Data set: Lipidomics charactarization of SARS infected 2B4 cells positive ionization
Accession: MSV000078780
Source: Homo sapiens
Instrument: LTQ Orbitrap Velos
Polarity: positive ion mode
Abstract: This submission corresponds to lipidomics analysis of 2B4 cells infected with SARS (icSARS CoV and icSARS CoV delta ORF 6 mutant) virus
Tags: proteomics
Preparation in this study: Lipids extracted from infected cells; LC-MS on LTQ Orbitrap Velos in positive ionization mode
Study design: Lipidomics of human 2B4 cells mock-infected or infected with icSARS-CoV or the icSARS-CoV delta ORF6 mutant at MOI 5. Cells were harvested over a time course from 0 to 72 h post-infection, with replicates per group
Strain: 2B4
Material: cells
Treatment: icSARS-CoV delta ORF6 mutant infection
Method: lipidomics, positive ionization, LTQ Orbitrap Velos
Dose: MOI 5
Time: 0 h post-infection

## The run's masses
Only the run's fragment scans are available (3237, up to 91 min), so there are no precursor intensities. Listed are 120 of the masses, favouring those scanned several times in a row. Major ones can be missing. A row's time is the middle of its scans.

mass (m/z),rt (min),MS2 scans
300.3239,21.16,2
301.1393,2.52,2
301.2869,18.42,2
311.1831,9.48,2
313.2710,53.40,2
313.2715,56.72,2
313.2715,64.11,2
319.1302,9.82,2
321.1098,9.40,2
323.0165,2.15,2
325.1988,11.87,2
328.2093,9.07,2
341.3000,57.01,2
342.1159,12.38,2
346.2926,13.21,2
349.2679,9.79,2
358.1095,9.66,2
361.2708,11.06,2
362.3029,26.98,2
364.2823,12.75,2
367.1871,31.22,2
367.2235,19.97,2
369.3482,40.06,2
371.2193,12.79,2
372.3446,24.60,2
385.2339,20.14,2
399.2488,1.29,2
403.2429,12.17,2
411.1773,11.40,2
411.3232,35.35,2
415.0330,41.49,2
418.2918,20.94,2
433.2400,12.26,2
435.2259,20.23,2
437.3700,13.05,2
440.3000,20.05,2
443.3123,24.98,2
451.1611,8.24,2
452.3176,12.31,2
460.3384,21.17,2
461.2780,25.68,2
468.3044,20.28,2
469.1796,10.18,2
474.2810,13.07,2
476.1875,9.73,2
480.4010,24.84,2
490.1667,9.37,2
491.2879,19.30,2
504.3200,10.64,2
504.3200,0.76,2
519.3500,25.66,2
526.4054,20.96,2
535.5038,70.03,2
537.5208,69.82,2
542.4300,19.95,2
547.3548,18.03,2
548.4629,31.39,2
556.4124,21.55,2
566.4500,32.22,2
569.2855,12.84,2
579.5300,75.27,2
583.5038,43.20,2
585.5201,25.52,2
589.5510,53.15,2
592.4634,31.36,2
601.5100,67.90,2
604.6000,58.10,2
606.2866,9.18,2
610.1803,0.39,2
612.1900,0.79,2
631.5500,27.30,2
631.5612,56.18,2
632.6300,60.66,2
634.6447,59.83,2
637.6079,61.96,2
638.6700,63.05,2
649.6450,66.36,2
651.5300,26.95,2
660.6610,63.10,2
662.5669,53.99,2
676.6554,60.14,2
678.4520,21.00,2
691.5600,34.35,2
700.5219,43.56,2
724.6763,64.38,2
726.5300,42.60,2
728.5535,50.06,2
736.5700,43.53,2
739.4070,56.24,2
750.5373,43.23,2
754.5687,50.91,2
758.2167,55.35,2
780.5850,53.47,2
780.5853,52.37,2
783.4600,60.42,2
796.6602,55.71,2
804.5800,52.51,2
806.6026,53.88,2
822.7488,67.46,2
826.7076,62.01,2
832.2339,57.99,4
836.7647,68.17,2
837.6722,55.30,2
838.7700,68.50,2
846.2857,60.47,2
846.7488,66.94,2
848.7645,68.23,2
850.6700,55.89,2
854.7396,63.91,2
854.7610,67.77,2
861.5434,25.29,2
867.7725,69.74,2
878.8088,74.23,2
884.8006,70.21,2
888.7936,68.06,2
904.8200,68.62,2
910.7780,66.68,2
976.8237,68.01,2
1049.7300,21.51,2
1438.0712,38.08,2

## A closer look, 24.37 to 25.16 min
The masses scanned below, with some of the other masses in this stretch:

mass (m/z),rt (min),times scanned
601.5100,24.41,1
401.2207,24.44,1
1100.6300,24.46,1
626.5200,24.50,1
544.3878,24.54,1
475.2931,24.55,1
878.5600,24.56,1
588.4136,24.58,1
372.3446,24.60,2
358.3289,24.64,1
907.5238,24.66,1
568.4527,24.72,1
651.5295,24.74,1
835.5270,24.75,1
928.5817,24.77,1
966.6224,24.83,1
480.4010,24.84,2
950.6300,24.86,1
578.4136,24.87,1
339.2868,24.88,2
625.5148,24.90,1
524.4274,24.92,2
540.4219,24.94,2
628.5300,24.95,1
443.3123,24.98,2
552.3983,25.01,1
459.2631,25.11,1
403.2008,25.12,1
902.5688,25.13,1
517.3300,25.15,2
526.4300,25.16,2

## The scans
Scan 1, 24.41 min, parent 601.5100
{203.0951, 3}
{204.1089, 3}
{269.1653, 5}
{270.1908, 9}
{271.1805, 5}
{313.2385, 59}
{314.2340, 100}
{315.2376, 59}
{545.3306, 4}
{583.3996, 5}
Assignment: Candidate ion formulas, none certain: C34H69N2O6+, score 0.36. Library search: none.

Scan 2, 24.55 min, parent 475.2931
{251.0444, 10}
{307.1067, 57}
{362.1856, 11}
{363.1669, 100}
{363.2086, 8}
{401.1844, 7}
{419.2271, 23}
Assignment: Best ion formula, uncertain: C28H44O4P+. This spectrum alone may not be enough to confirm it. Much of the strong signal is not assigned to this ion.

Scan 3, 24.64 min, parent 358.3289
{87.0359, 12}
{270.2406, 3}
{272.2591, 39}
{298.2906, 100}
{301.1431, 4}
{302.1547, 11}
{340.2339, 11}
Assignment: Composition C21H44NO3+; not identified further. This scan alone may not settle the call.

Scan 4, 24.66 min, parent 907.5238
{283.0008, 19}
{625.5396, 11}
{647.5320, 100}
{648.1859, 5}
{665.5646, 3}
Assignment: C47H81NaO13P+; most likely C47H81O13P as [M+Na]+. No structure assigned. This scan alone may not settle the call.

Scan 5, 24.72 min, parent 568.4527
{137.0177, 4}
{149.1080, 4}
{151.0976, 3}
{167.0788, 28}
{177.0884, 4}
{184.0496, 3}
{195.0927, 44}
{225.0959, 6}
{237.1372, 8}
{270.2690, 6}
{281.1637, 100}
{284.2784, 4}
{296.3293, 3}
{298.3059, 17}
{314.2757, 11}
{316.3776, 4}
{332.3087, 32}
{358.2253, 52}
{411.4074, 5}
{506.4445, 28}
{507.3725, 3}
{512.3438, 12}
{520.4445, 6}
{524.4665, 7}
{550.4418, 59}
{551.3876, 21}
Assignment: Best ion formula, uncertain: C33H62NO6+.

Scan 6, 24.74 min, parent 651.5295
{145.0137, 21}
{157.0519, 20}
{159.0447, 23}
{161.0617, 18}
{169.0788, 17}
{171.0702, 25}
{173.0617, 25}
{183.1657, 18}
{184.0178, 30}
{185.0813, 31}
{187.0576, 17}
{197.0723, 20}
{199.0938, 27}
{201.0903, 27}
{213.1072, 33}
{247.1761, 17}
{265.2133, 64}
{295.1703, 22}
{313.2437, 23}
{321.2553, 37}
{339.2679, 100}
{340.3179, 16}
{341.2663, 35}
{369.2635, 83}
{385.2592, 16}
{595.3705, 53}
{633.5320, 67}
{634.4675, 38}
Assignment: Composition C43H71O4+; not identified further. This scan alone may not settle the call.

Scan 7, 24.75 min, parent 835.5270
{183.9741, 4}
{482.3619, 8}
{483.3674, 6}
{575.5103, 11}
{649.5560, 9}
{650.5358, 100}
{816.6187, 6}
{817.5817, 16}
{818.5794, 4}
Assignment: Best ion formula, uncertain: C43H80O13P+. This scan alone may not settle the call.
Fragment ions: 575.5103 = C34H72O4P+ | 649.5560 = C37H77O8+ | 650.5358 = C40H75O4P+•

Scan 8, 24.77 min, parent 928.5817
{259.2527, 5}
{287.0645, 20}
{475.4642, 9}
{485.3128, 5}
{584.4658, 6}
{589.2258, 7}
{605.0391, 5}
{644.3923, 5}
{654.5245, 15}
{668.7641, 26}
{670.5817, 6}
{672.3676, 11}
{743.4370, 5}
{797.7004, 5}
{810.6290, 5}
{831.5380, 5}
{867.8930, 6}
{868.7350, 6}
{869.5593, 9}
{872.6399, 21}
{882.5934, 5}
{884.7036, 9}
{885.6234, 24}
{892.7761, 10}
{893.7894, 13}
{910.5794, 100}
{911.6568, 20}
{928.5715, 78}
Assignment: Best ion formula, uncertain: C49H87NO13P+. This scan alone may not settle the call.

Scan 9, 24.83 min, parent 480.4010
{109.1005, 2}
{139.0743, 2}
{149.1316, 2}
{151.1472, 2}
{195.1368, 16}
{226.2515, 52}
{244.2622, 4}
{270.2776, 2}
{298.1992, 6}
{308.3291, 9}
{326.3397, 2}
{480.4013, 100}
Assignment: Best ion formula, uncertain: C29H54NO4+.
Fragment ions: 151.1472 = C11H19+ | 195.1368 = C12H19O2+ | 226.2515 = C15H32N+ | 244.2622 = C15H34NO+ | 298.1992 = C16H28NO4+ | 308.3291 = C21H42N+ | 326.3397 = C21H44NO+ | 480.4013 = C29H54NO4+ precursor

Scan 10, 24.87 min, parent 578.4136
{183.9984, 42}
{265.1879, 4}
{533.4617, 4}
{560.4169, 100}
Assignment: Composition C30H61NO7P+; not identified further. This scan alone may not settle the call. Much of the strong signal is not assigned to this ion.

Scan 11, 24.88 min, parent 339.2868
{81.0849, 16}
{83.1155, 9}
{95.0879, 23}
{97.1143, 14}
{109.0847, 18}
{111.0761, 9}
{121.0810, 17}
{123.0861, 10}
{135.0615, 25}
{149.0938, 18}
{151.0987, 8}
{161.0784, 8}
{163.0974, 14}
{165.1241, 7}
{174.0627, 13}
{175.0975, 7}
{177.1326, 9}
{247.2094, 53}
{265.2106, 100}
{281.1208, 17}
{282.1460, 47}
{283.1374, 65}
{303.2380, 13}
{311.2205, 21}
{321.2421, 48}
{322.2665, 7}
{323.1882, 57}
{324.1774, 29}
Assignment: Best ion formula, uncertain: C21H39O3+. This scan alone may not settle the call. Much of the strong signal is not assigned to this ion.

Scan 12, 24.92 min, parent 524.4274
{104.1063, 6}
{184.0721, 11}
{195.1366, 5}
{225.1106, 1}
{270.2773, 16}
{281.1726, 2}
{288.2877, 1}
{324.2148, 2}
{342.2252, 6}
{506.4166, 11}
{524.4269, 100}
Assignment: Precursor loses H2O to 506.4166. Low-mass fragments fit 104.1063 C5H14NO+. No formula scored well. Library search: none.

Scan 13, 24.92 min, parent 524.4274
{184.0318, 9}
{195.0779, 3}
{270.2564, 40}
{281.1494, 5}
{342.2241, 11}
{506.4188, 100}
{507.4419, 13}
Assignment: Best ion formula, uncertain: C31H58NO5+.
Fragment ions: 342.2241 = C18H32NO5+ | 506.4188 = C31H56NO4+

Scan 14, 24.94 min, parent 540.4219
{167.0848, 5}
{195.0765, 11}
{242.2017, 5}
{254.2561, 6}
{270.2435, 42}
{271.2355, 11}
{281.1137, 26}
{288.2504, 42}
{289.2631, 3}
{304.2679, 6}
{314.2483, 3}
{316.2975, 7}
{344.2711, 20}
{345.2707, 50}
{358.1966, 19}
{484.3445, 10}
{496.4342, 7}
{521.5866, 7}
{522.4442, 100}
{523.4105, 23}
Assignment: Best ion formula, uncertain: C31H58NO6+. This scan alone may not settle the call.

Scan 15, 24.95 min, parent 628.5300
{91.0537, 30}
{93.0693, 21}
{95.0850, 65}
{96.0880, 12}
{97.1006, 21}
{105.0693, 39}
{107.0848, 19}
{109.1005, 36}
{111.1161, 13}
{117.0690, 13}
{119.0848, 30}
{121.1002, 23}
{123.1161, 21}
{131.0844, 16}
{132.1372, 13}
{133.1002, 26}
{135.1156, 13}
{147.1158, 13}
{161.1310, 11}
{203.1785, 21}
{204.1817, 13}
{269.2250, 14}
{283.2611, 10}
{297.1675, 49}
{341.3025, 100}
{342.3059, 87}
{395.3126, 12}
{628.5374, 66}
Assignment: Low-mass fragments fit 161.1310 C12H17+, 147.1158 C11H15+, 135.1156 C10H15+, 133.1002 C10H13+, 132.1372 C7H18NO+, 131.0844 C10H11+, 123.1161 C9H15+, 121.1002 C9H13+, 119.0848 C9H11+, 117.0690 C9H9+, 111.1161 C8H15+, 109.1005 C8H13+, 107.0848 C8H11+, 105.0693 C8H9+, 97.1006 C7H13+, 95.0850 C7H11+, 93.0693 C7H9+, 91.0537 C7H7+. No formula scored well. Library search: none.

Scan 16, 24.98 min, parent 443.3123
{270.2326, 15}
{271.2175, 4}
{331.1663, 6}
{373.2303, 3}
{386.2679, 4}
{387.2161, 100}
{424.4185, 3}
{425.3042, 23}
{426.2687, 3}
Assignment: Best ion formula, uncertain: C28H43O4+. Much of the strong signal is not assigned to this ion.

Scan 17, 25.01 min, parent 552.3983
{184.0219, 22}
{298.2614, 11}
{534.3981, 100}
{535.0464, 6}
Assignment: Composition C28H59NO7P+; not identified further. This scan alone may not settle the call. Much of the strong signal is not assigned to this ion.

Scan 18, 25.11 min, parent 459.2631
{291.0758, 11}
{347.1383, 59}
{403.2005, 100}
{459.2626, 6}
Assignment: Best ion formula, uncertain: C27H40O4P+.
Fragment ions: 291.0758 = C15H16O4P+ | 347.1383 = C19H24O4P+ | 403.2005 = C23H32O4P+ | 459.2626 = C27H40O4P+ precursor

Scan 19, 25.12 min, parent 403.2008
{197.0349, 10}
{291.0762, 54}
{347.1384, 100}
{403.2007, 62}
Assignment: Best ion formula, uncertain: C23H32O4P+.
Possible structures for C23H31O4P [M+H]+ (probability): Cc1cc2c(c(C(C)(C)C)c1)OP(=O)(O)Oc1c(cc(C)cc1C(C)(C)C)C2: 0.31 | something else: 0.69
Fragment ions: 197.0349 = C9H10O3P+ | 291.0762 = C15H16O4P+ | 347.1384 = C19H24O4P+ | 403.2007 = C23H32O4P+ precursor

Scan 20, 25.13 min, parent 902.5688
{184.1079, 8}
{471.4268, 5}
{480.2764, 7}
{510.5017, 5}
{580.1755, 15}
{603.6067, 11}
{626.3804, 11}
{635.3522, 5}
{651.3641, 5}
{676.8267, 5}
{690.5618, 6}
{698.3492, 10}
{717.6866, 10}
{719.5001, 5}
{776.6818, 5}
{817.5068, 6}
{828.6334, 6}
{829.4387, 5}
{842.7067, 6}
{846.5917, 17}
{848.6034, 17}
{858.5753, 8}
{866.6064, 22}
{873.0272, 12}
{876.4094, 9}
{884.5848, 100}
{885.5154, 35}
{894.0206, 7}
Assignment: Best ion formula, uncertain: C47H85NO13P+. Another ion of the same compound would help confirm this. Much of the strong signal is not assigned to this ion.

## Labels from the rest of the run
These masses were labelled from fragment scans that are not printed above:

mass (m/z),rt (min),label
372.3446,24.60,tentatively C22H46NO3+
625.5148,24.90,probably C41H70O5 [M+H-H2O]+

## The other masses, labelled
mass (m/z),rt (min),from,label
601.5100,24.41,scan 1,unlabelled
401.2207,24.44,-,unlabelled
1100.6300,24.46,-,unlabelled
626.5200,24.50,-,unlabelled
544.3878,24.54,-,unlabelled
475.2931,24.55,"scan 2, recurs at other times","tentatively C28H44O4P+ (the spectrum may be mixed) (perhaps background, or a peak's tail)"
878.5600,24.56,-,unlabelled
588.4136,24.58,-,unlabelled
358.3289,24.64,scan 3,probably C21H44NO3+
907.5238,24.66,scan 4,probably C47H81O13P [M+Na]+
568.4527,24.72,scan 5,tentatively C33H62NO6+
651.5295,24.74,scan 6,probably C43H71O4+
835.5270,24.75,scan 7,tentatively C43H80O13P+
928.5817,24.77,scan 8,tentatively C49H87NO13P+
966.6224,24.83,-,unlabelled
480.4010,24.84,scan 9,tentatively C29H54NO4+
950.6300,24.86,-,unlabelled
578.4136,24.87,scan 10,probably C30H61NO7P+ (the spectrum may be mixed)
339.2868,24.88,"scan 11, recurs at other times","tentatively C21H39O3+ (the spectrum may be mixed) (perhaps background, or a peak's tail)"
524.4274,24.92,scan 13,tentatively C31H58NO5+
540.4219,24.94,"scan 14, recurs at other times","tentatively C31H58NO6+ (perhaps background, or a peak's tail)"
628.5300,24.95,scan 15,unlabelled
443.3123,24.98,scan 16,tentatively C28H43O4+ (the spectrum may be mixed)
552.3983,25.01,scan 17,probably C28H59NO7P+ (the spectrum may be mixed)
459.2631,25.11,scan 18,tentatively C27H40O4P+
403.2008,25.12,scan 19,tentatively C23H32O4P+
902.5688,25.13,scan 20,tentatively C47H85NO13P+ (the spectrum may be mixed)
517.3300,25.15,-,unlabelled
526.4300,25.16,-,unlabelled